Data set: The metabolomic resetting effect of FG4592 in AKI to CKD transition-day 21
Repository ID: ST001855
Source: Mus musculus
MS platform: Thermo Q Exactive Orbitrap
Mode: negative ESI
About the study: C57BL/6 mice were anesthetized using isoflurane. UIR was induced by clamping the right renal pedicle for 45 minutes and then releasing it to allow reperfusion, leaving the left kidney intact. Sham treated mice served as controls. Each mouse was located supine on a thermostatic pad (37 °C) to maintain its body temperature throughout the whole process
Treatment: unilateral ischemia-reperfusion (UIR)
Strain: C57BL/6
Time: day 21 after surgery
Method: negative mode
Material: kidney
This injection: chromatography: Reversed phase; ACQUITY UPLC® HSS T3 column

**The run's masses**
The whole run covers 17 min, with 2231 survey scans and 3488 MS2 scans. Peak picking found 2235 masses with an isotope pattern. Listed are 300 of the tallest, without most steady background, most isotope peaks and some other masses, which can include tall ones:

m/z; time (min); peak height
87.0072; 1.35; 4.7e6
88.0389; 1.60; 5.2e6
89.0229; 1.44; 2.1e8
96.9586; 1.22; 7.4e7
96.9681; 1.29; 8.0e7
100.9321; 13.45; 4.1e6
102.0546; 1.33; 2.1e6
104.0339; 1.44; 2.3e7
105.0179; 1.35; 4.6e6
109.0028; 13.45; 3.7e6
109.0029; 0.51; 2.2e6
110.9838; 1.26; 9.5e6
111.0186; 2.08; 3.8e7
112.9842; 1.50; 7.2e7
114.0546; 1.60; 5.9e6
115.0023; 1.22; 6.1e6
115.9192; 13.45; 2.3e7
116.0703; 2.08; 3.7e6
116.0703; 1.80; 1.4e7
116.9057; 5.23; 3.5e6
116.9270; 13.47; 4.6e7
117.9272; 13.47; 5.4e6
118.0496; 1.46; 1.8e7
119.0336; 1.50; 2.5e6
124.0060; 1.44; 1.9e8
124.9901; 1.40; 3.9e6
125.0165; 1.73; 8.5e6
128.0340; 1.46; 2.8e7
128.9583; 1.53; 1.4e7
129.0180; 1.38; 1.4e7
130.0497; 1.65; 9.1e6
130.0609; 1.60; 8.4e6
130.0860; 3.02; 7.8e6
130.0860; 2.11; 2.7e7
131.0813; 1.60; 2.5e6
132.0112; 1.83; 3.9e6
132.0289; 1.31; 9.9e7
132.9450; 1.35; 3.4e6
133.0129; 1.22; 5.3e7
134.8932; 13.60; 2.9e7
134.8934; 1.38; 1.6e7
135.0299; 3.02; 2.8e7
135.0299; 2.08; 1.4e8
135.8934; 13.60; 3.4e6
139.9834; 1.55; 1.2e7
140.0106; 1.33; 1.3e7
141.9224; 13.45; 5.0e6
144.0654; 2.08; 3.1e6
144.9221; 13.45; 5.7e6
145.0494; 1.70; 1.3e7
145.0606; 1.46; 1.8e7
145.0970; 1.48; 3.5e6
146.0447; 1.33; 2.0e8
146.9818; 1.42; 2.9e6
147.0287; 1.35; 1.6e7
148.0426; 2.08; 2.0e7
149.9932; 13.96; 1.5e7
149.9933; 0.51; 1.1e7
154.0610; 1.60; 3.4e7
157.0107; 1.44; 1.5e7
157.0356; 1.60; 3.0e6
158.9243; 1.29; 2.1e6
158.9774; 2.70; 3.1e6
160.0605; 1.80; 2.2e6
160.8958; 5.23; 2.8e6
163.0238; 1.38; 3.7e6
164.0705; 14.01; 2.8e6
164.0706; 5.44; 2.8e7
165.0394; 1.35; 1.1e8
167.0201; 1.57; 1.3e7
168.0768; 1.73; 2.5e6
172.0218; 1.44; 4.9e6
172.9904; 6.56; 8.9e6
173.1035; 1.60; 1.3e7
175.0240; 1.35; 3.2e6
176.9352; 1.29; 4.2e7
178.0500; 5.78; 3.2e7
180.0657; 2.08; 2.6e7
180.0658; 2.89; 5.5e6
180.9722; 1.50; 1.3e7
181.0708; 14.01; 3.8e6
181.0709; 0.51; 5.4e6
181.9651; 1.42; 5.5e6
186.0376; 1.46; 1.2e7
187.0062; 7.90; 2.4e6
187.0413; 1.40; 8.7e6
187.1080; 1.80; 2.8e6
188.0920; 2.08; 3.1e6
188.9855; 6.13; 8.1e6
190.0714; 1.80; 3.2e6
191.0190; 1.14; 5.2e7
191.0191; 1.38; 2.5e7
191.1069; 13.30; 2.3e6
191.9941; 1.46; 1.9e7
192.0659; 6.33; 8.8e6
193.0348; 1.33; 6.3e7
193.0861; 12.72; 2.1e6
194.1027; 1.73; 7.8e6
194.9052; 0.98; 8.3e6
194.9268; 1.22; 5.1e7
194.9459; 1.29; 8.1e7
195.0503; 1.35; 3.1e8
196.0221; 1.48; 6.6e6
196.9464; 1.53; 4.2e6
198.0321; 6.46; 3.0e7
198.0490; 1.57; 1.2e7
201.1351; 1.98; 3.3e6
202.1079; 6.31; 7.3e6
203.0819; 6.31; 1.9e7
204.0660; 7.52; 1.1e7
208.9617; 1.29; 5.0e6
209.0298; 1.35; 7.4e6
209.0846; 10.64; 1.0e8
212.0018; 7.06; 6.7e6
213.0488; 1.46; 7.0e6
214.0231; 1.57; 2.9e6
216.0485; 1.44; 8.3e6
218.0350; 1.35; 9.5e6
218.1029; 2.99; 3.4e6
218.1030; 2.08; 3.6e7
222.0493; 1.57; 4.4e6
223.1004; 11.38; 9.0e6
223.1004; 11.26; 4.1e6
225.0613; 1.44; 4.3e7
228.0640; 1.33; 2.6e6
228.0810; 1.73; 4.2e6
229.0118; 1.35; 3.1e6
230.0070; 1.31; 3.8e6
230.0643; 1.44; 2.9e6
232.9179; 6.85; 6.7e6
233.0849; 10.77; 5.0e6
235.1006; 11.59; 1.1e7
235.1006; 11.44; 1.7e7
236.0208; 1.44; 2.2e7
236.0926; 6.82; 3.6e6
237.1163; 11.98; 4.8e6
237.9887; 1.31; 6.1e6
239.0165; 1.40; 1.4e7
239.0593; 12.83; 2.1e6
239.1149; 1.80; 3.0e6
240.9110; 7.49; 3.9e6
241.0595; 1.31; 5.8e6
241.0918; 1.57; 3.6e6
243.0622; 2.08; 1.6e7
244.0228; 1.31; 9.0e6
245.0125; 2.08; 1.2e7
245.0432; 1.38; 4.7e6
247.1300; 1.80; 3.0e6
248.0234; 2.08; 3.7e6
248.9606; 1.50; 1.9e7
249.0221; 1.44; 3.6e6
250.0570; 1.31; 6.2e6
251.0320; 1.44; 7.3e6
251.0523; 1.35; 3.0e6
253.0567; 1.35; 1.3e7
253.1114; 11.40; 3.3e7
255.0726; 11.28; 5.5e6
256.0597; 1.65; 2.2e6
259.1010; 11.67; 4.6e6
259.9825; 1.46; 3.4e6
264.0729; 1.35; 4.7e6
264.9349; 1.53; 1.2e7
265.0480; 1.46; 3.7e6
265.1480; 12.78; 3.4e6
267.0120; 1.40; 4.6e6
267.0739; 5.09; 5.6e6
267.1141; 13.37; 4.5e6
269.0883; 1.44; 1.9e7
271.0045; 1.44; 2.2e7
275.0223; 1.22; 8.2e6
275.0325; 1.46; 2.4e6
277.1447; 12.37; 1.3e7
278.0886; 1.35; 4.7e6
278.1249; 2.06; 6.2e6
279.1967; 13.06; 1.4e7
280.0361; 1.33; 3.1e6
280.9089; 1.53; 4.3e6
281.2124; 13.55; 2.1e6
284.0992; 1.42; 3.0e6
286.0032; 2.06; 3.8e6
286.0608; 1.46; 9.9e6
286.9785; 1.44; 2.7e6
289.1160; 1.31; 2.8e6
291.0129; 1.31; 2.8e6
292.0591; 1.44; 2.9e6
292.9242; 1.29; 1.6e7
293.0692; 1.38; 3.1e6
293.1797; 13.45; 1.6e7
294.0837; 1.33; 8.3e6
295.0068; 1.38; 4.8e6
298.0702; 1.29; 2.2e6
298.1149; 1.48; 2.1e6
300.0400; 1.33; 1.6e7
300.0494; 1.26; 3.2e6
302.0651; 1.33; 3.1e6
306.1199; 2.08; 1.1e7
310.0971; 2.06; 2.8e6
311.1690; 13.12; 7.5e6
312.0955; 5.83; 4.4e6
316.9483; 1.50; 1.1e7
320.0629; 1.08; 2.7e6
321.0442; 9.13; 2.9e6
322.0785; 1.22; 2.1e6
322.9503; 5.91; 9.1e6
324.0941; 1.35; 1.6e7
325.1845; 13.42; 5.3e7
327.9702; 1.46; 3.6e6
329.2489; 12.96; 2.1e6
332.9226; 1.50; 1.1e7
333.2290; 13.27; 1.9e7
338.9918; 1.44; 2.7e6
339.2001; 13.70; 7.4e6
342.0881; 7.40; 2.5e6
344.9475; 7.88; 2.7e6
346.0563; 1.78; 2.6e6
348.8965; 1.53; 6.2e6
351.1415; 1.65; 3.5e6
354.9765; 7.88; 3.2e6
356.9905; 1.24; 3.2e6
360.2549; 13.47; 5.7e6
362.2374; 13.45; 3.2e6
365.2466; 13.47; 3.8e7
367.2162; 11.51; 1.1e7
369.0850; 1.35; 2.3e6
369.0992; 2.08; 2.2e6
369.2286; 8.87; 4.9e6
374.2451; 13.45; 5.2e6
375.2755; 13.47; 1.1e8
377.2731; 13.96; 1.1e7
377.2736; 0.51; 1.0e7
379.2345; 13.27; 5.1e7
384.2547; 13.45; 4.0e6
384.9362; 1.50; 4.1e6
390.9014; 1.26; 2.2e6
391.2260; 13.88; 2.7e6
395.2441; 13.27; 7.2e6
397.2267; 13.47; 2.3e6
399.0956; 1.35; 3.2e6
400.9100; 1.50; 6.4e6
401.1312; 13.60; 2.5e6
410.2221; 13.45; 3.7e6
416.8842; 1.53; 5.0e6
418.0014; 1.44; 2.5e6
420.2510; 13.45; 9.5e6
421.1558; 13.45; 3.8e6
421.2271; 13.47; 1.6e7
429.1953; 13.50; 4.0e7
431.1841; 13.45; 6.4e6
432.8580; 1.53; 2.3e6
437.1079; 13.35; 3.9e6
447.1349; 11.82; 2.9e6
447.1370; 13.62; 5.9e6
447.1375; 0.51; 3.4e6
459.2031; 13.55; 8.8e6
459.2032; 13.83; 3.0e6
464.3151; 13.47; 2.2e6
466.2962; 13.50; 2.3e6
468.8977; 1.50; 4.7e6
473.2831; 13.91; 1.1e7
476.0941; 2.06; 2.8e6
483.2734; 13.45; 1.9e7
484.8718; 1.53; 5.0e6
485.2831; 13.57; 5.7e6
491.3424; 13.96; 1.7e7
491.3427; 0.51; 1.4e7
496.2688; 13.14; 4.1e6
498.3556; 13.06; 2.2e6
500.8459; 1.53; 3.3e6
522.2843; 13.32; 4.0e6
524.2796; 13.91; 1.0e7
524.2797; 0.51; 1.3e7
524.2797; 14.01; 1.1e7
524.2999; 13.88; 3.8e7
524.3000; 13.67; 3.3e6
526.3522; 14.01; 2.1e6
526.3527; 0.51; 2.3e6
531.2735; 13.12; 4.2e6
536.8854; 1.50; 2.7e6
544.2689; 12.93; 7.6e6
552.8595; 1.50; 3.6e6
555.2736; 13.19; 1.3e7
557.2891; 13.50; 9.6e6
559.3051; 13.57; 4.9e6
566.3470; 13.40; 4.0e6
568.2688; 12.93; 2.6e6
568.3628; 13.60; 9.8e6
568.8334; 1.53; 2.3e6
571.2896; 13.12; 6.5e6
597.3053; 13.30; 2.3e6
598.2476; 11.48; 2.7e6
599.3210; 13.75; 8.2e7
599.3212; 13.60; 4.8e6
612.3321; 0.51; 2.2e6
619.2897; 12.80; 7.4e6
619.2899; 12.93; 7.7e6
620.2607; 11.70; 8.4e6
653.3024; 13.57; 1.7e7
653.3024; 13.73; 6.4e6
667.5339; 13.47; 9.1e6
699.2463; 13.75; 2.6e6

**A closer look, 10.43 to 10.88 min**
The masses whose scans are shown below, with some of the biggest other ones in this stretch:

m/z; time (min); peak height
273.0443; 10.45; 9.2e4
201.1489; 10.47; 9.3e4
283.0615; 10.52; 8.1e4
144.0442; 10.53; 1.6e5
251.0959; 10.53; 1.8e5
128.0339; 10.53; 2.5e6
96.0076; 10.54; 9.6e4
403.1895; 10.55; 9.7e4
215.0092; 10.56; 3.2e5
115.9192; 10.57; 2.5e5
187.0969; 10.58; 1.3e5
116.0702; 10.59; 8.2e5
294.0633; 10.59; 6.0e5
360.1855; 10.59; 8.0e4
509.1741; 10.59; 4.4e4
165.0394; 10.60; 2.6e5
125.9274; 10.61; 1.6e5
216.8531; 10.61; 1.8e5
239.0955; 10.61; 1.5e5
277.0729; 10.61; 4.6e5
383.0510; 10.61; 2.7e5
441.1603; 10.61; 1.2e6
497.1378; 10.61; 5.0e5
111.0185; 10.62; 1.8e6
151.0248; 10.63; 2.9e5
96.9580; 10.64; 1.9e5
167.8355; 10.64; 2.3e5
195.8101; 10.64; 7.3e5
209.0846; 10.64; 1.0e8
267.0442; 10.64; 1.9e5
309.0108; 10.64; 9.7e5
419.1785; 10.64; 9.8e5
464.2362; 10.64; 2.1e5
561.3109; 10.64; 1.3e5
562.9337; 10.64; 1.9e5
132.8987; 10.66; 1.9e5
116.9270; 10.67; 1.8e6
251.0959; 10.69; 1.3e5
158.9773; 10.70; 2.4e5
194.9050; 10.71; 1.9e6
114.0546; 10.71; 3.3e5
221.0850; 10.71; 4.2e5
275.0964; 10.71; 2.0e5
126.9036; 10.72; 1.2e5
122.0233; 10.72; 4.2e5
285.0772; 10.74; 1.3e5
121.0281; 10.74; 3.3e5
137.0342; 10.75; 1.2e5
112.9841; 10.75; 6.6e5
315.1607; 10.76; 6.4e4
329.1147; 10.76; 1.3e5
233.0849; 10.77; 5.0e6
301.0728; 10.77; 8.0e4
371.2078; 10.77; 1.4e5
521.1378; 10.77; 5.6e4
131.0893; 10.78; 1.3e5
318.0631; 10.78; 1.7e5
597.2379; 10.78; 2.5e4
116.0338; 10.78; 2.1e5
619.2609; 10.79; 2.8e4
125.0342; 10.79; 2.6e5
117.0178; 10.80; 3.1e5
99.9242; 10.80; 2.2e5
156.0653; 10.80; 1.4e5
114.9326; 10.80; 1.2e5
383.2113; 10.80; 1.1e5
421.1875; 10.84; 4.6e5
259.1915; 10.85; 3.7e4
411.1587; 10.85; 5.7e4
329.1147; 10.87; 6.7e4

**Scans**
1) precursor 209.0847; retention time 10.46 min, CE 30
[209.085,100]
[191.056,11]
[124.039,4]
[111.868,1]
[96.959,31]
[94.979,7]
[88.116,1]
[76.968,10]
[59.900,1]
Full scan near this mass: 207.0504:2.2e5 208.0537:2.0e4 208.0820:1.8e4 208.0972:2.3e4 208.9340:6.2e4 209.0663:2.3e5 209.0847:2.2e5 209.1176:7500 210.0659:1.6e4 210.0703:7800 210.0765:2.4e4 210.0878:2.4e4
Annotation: Ion formula probably C8H17O4S-. Estimated probability 0.84. The spectrum may be mixed.
Candidates for C8H18O4S [M-H]-, with the chance of each: 2-Ethylhexyl sulfate, CCCCC(CC)COS(=O)(=O)O: 0.13; Octyl sulfate, CCCCCCCCOS(=O)(=O)O: 0.03; something else: 0.84
Annotated peaks: m/z 209.085 C8H17O4S- (precursor); m/z 96.959 HO4S- (loss of C8H16); m/z 94.979 CH3O3S- (loss of C7H14O); m/z 76.968 CHO2S- (loss of C7H16O2)

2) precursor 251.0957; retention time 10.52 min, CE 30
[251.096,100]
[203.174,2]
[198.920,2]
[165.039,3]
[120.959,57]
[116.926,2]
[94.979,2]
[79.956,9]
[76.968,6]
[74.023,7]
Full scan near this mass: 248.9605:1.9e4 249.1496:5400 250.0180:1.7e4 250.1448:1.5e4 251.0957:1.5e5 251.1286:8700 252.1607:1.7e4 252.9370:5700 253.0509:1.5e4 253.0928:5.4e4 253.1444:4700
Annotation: C10H19O5S-; most likely C10H20O5S as [M-H]-. No structure assigned. Estimated probability 0.97. Likely class: Organic sulfonic acids and derivatives.
Candidates for C10H20O5S [M-H]-, with the chance of each: 2-octoxy-2-oxoethanesulfonic acid, CCCCCCCCOC(=O)CS(=O)(=O)O: 0.47; 2-(6-methylheptoxy)-2-oxoethanesulfonic acid, CC(C)CCCCCOC(=O)CS(=O)(=O)O: 0.06; CCCCC(CC)COC(=O)CS(=O)(=O)O (in silico): 0.05; something else: 0.42
Annotated peaks: m/z 251.096 C10H19O5S- (precursor); m/z 120.959 C2HO4S- (loss of C8H18O); m/z 76.968 CHO2S- (loss of C9H18O3)

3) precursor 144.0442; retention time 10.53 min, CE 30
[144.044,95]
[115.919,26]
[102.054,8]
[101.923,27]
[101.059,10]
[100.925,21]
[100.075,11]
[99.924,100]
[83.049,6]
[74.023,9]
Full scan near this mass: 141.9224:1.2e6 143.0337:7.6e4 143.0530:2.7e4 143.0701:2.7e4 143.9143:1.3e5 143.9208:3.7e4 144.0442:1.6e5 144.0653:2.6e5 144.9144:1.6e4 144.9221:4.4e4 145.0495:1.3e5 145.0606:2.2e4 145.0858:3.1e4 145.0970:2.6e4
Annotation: No formula scored well. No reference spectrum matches. The spectrum may be mixed.

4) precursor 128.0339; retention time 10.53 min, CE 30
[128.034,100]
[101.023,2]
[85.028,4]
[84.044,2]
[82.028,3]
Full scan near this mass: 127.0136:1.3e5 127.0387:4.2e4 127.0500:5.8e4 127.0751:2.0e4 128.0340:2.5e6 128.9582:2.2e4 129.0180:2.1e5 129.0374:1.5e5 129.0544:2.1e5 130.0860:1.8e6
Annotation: Ion formula probably C5H6NO3-. A better scan would help confirm this. Estimated probability 0.89.
Annotated peaks: m/z 128.034 C5H6NO3- (precursor); m/z 101.023 C4H5O3- (loss of HCN); m/z 85.028 C4H5O2- (loss of HNCO); m/z 84.044 C4H6NO- (loss of CO2); m/z 82.028 C4H4NO- (loss of CH2O2)

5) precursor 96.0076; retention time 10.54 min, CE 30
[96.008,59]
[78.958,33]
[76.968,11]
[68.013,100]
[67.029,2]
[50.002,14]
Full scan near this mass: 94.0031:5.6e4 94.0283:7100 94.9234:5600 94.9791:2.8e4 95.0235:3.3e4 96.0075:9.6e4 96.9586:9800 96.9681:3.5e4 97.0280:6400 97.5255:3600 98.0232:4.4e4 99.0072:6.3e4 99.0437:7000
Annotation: Mass differences fit CO to 68.013, CH2O2 to 50.002. By mass alone: 68.013 C3H2NO-. No formula scored well. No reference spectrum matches.

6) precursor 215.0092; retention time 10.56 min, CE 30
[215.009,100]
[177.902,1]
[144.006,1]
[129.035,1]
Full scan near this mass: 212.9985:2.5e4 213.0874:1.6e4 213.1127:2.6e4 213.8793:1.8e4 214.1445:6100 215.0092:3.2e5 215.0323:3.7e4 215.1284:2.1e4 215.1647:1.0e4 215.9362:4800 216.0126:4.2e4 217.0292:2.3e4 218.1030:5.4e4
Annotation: Reads as inorganic or metal-containing ion. A better scan would help confirm this. Estimated probability 0.78.

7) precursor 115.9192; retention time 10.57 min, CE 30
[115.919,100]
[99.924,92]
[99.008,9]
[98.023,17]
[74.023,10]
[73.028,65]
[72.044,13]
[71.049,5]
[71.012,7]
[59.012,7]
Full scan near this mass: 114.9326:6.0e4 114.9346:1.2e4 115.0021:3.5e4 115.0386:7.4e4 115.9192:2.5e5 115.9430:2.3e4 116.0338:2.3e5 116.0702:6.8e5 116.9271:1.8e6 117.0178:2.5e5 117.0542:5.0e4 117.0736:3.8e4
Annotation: No formula scored well. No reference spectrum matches. The spectrum may be mixed.

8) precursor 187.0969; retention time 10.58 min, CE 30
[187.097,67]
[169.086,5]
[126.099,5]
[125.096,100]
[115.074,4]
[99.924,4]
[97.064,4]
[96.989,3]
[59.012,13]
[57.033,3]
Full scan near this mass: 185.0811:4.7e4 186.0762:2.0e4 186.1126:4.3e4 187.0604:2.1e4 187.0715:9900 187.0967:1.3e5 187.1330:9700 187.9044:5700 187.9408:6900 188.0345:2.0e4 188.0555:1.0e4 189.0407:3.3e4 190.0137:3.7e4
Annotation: Tentatively Azelaic acid, O=C(O)CCCCCCCC(=O)O (C9H16O4, [M-H]-). Estimated probability 0.54.
Candidates for C9H16O4 [M-H]-, with the chance of each: Azelaic acid, O=C(O)CCCCCCCC(=O)O: 0.54; 3-ethylheptanedioic acid, CCC(CCCC(=O)O)CC(=O)O: 0.06; 3,4-dimethylheptanedioic acid, CC(CCC(=O)O)C(C)CC(=O)O: 0.05; something else: 0.35
Annotated peaks: m/z 187.097 C9H15O4- (precursor); m/z 169.086 C9H13O3- (loss of H2O); m/z 125.096 C8H13O- (loss of CH2O3); m/z 115.074 C6H11O2- (loss of C3H4O2); m/z 97.064 C6H9O- (loss of C3H6O3); m/z 59.012 C2H3O2- (loss of C7H12O2)

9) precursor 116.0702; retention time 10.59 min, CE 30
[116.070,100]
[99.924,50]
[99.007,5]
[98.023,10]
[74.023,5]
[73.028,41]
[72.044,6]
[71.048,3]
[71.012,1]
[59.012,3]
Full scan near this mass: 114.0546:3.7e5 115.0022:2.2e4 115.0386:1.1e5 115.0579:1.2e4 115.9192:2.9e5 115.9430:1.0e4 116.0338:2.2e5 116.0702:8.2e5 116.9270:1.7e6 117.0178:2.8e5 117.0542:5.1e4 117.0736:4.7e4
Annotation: C5H10NO2-; most likely C5H11NO2 as [M-H]-. No structure assigned.

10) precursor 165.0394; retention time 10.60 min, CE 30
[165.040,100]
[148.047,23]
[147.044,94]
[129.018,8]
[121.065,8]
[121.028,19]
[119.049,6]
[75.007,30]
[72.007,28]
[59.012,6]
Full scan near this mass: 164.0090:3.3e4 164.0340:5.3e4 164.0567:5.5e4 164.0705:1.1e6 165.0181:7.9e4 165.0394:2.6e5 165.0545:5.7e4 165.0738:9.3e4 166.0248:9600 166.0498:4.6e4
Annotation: Ion formula C5H9O6-; adduct and structure open.

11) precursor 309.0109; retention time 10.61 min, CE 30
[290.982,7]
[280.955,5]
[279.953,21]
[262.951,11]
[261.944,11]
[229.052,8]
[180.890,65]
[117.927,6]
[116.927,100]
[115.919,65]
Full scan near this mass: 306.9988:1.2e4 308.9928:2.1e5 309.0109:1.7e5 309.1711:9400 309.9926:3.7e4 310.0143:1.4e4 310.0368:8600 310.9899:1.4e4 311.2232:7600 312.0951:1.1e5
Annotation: Reads as inorganic or metal-containing ion. Estimated probability 0.80. The spectrum may be mixed.

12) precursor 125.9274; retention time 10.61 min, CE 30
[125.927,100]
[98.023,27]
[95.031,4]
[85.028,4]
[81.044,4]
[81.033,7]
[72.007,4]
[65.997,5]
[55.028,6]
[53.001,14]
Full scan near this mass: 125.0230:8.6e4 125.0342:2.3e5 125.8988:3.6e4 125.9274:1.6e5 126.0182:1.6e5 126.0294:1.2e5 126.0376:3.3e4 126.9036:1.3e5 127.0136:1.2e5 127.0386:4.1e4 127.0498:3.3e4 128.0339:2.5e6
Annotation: No formula scored well. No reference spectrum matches. The spectrum may be mixed.

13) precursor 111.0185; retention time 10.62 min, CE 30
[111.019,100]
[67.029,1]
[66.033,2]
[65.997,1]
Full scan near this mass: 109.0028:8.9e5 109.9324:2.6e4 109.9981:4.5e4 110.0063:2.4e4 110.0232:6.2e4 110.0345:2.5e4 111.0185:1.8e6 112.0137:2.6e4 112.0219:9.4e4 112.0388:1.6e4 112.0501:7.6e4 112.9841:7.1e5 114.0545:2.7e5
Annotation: Ion formula probably C4H3N2O2-.

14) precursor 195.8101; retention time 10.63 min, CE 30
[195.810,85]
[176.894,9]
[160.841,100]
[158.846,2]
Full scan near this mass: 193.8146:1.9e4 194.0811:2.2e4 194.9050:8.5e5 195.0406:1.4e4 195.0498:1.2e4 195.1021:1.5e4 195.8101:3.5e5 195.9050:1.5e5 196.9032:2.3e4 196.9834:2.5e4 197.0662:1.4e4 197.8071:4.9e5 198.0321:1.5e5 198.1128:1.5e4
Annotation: Reads as inorganic or metal-containing ion. Estimated probability 0.80.

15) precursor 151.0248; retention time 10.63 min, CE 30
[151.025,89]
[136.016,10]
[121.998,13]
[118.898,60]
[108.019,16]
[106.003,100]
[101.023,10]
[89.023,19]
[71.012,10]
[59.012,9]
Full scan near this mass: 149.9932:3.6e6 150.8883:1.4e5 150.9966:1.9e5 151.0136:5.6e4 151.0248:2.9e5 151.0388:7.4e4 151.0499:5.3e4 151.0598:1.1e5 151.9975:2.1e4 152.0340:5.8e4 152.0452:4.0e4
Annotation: Mass differences fit CH3NO to 106.003. By mass alone: 89.023 C3H5O3-, 71.012 C3H3O2-, 59.012 C2H3O2-. Often a marker: 89.023 (lactate); isomers are possible. No formula scored well. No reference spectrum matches. The spectrum may be mixed.

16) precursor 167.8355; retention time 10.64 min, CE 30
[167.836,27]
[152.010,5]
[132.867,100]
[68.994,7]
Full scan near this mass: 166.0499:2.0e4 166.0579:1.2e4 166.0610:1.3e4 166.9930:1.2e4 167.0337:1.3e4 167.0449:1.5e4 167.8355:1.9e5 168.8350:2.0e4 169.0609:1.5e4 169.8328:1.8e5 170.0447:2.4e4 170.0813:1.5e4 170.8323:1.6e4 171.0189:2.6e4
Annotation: Reads as inorganic or metal-containing ion. Estimated probability 0.80.

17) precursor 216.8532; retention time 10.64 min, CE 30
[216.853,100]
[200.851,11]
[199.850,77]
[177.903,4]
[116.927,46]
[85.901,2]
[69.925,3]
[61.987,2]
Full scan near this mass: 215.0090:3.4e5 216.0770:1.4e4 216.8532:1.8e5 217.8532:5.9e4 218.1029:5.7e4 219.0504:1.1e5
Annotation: Reads as inorganic or metal-containing ion. Estimated probability 0.80.

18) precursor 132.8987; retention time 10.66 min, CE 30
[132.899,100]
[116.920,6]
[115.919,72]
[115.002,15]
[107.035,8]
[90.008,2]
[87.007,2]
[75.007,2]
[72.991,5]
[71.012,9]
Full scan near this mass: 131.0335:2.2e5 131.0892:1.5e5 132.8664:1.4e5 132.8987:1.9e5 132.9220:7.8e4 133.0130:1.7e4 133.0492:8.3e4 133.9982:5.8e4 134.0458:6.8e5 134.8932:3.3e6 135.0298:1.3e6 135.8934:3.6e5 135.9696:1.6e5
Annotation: No formula scored well. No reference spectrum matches. The spectrum may be mixed.

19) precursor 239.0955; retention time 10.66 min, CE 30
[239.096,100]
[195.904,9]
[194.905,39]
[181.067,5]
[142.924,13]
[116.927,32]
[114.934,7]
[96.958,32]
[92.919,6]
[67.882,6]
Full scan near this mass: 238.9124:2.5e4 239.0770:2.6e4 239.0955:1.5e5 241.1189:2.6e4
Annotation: Ion formula probably C9H19O5S-. This ion alone may not settle the call.

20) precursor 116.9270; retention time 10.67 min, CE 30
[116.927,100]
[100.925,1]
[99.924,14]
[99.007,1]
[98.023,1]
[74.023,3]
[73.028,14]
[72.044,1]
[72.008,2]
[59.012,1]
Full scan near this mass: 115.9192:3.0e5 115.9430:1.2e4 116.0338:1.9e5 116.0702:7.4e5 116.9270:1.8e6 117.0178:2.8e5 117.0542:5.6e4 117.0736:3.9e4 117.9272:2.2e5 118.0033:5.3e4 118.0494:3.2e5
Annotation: No formula scored well. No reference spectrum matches.

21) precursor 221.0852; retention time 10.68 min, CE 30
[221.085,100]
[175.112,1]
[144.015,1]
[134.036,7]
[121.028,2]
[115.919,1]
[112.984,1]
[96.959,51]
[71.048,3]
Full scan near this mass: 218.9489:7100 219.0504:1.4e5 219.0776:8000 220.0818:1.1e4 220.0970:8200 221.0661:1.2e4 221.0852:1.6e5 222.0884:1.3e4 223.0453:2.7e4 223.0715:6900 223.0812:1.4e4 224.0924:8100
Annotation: C9H17O4S-; most likely C9H18O4S as [M-H]-. No structure assigned. A better scan would help confirm this. Estimated probability 0.84.
Annotated peaks: m/z 221.085 C9H17O4S- (precursor); m/z 121.028 C7H5O2-; m/z 96.959 HO4S- (loss of C9H16); m/z 71.048 C4H7O- (loss of C5H10O3S)

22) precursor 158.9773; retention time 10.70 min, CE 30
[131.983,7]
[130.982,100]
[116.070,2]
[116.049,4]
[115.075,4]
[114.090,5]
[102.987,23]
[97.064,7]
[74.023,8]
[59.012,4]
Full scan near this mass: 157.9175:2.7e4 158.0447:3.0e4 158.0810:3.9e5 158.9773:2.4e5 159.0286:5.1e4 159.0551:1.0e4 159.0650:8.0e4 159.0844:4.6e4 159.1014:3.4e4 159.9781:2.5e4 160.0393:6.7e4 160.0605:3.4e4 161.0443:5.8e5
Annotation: Probably not a sample metabolite as such: magnesium adduct ion, MgC3H3O6-. A better scan would help confirm this. Estimated probability 0.84.

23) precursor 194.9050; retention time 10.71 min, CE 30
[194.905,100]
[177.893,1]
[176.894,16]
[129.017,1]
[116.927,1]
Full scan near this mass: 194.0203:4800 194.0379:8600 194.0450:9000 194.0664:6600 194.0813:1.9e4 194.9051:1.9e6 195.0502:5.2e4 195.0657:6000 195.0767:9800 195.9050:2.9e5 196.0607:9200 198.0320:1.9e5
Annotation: Reads as inorganic or metal-containing ion. Estimated probability 0.80.

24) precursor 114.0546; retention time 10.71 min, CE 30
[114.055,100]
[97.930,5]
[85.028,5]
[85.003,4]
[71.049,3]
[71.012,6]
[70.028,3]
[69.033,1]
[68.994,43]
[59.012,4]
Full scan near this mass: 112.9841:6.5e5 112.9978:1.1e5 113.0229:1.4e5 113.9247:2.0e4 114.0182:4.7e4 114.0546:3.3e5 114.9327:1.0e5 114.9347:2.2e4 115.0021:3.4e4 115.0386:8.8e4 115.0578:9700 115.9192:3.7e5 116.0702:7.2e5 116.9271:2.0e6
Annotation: C5H8NO2-; most likely C5H9NO2 as [M-H]-. No structure assigned.

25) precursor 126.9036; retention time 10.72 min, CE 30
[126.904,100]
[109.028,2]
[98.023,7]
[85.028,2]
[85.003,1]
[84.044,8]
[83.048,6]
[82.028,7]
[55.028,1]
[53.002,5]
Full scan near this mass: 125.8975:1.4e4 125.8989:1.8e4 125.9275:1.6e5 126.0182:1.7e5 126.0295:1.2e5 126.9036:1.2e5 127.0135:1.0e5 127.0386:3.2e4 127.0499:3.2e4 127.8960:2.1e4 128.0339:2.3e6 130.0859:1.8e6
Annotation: No formula scored well. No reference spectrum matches. The spectrum may be mixed.

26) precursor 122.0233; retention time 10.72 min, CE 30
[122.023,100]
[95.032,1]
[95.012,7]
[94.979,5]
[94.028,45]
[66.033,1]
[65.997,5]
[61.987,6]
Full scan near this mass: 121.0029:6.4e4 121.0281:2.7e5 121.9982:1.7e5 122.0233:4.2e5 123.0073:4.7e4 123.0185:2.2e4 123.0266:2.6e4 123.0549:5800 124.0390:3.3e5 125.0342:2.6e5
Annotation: Ion formula C6H4NO2-; adduct and structure open. Estimated probability 0.91.
Annotated peaks: m/z 122.023 C6H4NO2- (precursor); m/z 95.012 C5H3O2- (loss of HCN); m/z 94.028 C5H4NO- (loss of CO); m/z 65.997 C3NO- (loss of C3H4O)

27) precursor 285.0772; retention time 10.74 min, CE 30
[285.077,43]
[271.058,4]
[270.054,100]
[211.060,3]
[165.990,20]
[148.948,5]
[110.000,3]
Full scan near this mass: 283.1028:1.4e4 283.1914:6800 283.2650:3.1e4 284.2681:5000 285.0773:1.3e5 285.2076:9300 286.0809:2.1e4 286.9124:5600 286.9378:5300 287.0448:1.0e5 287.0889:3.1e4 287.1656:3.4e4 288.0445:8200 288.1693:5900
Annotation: Probably not a sample metabolite as such: iron adduct ion, FeC13H20NONa-. Estimated probability 0.64.

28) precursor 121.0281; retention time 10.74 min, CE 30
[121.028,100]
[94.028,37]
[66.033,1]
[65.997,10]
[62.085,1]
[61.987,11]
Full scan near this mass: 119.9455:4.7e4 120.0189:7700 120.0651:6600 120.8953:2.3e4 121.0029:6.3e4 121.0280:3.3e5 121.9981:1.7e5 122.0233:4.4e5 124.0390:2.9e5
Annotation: Ion formula probably C7H5O2-.

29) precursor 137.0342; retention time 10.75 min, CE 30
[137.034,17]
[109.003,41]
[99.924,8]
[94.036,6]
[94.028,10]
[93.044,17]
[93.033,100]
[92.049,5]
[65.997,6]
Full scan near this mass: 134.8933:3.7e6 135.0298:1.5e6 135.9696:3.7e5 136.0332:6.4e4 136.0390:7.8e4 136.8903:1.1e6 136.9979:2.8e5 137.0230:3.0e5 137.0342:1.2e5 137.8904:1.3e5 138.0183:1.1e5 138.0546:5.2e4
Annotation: C6H5N2O2-; most likely C6H6N2O2 as [M-H]-. No structure assigned. The spectrum may be mixed.

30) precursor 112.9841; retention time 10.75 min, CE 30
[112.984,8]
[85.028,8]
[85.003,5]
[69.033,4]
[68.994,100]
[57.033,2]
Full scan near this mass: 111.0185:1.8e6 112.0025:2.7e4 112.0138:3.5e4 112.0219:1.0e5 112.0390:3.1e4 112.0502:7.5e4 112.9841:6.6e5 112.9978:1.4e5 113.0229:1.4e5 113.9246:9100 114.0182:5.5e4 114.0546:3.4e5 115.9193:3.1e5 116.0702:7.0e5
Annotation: [M-H]- of C2HF3O2, probably Trifluoroacetic acid, O=C(O)C(F)(F)F. Estimated probability 0.81.
Candidates for C2HF3O2 [M-H]-, with the chance of each: Trifluoroacetic acid, O=C(O)C(F)(F)F: 0.81; something else: 0.19
Annotated peaks: m/z 112.984 C2F3O2- (precursor); m/z 68.994 CF3- (loss of CO2)

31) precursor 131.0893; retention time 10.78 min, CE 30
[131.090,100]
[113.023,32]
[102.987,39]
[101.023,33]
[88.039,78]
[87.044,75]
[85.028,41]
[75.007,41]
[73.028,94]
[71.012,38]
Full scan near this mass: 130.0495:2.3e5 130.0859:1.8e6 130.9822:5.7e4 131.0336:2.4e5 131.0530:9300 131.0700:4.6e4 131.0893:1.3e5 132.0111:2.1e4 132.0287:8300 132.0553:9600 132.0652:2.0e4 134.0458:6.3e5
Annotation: No formula scored well. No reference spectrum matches. The spectrum may be mixed.

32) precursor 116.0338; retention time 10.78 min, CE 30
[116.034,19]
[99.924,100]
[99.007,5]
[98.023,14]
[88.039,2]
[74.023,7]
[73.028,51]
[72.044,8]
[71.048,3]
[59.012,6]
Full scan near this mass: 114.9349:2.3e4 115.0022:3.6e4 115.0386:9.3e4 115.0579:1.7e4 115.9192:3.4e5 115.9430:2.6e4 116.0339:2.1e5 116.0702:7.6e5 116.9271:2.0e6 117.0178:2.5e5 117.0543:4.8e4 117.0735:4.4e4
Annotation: C4H6NO3-; most likely C4H7NO3 as [M-H]-. No structure assigned. The spectrum may be mixed.

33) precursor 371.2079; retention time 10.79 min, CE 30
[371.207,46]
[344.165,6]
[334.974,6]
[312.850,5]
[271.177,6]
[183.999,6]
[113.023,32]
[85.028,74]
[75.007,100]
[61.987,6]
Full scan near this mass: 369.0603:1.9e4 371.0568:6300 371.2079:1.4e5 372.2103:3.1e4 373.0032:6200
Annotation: C19H31O7-; most likely C19H32O7 as [M-H]-. No structure assigned. A better scan would help confirm this. Estimated probability 0.92.
Annotated peaks: m/z 371.207 C19H31O7- (precursor); m/z 113.023 C5H5O3-; m/z 85.028 C4H5O2-; m/z 75.007 C2H3O3-

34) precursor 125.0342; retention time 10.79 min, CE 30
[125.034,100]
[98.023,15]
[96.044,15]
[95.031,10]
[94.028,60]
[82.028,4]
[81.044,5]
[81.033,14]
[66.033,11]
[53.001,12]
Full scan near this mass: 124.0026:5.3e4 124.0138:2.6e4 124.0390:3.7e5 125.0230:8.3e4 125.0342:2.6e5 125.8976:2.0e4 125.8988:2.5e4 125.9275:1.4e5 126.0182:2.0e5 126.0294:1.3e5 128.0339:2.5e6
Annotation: C5H5N2O2-; most likely C5H6N2O2 as [M-H]-. No structure assigned.

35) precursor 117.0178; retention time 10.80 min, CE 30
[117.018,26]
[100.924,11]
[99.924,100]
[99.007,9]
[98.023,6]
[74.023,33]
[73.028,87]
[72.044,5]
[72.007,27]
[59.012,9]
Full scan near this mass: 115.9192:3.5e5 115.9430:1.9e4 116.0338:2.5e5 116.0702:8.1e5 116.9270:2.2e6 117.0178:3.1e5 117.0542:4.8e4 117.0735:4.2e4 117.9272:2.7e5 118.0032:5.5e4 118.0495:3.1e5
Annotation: Ion formula C4H5O4-; adduct and structure open. A better scan would help confirm this. The spectrum may be mixed.

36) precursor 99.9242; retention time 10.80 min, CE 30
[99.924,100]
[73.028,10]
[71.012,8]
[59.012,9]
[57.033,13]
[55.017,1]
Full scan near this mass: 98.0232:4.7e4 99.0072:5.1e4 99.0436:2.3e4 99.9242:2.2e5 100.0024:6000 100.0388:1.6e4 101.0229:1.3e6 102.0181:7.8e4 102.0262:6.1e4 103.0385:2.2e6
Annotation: No formula scored well. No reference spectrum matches.

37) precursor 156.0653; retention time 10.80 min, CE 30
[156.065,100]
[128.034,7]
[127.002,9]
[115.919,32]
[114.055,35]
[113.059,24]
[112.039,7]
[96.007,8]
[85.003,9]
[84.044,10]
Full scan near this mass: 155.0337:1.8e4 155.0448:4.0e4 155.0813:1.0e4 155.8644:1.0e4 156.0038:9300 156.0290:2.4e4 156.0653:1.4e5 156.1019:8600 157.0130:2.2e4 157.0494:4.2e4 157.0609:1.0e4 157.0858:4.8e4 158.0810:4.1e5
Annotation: Ion formula probably C7H10NO3-. Estimated probability 0.64.
Annotated peaks: m/z 156.065 C7H10NO3- (precursor); m/z 128.034 C5H6NO3- (loss of C2H4); m/z 114.055 C5H8NO2- (loss of C2H2O); m/z 113.059 C6H9O2- (loss of HNCO); m/z 112.039 C5H6NO2- (loss of C2H4O); m/z 96.007 C4H2NO2- (loss of C3H8O); m/z 84.044 C4H6NO- (loss of C3H4O2)

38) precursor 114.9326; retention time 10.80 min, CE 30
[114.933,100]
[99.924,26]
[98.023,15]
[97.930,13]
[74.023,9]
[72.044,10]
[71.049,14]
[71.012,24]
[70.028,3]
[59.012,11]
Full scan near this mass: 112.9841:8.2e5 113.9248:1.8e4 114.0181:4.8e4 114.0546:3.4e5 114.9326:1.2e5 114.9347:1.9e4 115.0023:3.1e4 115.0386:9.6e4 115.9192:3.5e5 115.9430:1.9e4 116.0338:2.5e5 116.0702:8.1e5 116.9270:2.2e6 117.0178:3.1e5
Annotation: No formula scored well. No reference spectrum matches. The spectrum may be mixed.

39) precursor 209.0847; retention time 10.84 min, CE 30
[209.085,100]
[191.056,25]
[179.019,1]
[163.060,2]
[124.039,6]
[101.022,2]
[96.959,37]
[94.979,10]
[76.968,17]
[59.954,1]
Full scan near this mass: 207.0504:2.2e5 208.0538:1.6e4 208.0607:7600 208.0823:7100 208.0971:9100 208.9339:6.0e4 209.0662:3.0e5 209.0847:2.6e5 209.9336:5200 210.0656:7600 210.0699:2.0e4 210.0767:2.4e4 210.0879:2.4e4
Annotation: Ion formula probably C8H17O4S-. Estimated probability 0.84. The spectrum may be mixed.
Candidates for C8H18O4S [M-H]-, with the chance of each: 2-Ethylhexyl sulfate, CCCCC(CC)COS(=O)(=O)O: 0.13; Octyl sulfate, CCCCCCCCOS(=O)(=O)O: 0.03; something else: 0.84
Annotated peaks: m/z 209.085 C8H17O4S- (precursor); m/z 101.022 C4H5O3-; m/z 96.959 HO4S- (loss of C8H16); m/z 94.979 CH3O3S- (loss of C7H14O); m/z 76.968 CHO2S- (loss of C7H16O2)

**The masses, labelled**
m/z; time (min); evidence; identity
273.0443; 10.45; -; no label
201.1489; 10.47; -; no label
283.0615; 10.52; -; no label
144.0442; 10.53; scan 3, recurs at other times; no label (perhaps background, or a peak's tail)
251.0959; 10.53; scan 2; probably C10H20O5S [M-H]-
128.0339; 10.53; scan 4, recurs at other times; tentatively C5H6NO3- (perhaps background, or a peak's tail)
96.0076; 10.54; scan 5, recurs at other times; no label (perhaps background, or a peak's tail)
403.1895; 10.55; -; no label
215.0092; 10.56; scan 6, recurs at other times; probably an inorganic or metal-containing ion (perhaps background, or a peak's tail)
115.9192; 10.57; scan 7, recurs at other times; no label (perhaps background, or a peak's tail)
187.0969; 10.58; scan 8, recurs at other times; tentatively Azelaic acid, C9H16O4 [M-H]- (perhaps background, or a peak's tail)
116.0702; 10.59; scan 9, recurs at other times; probably C5H11NO2 [M-H]- (perhaps background, or a peak's tail)
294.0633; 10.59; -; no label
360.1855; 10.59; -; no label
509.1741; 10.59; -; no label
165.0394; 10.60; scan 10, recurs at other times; probably C5H9O6- (perhaps background, or a peak's tail)
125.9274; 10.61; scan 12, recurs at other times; no label (perhaps background, or a peak's tail)
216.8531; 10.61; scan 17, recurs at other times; probably an inorganic or metal-containing ion (perhaps background, or a peak's tail)
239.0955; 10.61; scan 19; tentatively C9H19O5S-
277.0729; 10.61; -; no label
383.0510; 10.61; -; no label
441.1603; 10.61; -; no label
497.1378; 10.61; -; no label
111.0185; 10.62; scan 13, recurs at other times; tentatively C4H3N2O2- (perhaps background, or a peak's tail)
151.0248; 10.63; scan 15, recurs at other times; no label (perhaps background, or a peak's tail)
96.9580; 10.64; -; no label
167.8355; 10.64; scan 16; probably an inorganic or metal-containing ion
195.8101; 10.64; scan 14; probably an inorganic or metal-containing ion
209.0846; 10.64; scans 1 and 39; tentatively C8H17O4S- (the spectrum may be mixed)
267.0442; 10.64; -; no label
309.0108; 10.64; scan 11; probably an inorganic or metal-containing ion
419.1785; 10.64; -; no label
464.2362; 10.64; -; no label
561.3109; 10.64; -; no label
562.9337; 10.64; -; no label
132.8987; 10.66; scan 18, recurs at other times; no label (perhaps background, or a peak's tail)
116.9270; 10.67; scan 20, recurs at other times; no label (perhaps background, or a peak's tail)
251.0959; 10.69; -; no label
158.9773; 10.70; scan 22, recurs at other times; probably a magnesium adduct ion (perhaps background, or a peak's tail)
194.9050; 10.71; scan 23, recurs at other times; probably an inorganic or metal-containing ion (perhaps background, or a peak's tail)
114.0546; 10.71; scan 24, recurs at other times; probably C5H9NO2 [M-H]- (perhaps background, or a peak's tail)
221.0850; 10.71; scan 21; probably C9H18O4S [M-H]-
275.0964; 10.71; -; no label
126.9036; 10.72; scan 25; no label
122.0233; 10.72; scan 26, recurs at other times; C6H4NO2- (perhaps background, or a peak's tail)
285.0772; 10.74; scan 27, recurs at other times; probably an iron adduct ion (perhaps background, or a peak's tail)
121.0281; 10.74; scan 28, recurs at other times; tentatively C7H5O2- (perhaps background, or a peak's tail)
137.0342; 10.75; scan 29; probably C6H6N2O2 [M-H]- (the spectrum may be mixed)
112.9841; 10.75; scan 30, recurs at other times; likely Trifluoroacetic acid, C2HF3O2 [M-H]-, usually a lab contaminant (perhaps background, or a peak's tail)
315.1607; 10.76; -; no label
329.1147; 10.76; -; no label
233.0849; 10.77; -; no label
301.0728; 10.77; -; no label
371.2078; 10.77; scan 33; probably C19H32O7 [M-H]-
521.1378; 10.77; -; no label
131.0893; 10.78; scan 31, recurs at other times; no label (perhaps background, or a peak's tail)
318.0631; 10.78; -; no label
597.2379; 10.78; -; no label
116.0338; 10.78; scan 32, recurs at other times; probably C4H7NO3 [M-H]- (the spectrum may be mixed) (perhaps background, or a peak's tail)
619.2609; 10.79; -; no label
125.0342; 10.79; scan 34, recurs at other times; probably C5H6N2O2 [M-H]- (perhaps background, or a peak's tail)
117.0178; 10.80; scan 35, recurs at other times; probably C4H5O4- (the spectrum may be mixed) (perhaps background, or a peak's tail)
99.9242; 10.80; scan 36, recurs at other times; no label (perhaps background, or a peak's tail)
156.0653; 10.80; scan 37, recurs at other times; tentatively C7H10NO3- (perhaps background, or a peak's tail)
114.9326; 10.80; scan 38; no label
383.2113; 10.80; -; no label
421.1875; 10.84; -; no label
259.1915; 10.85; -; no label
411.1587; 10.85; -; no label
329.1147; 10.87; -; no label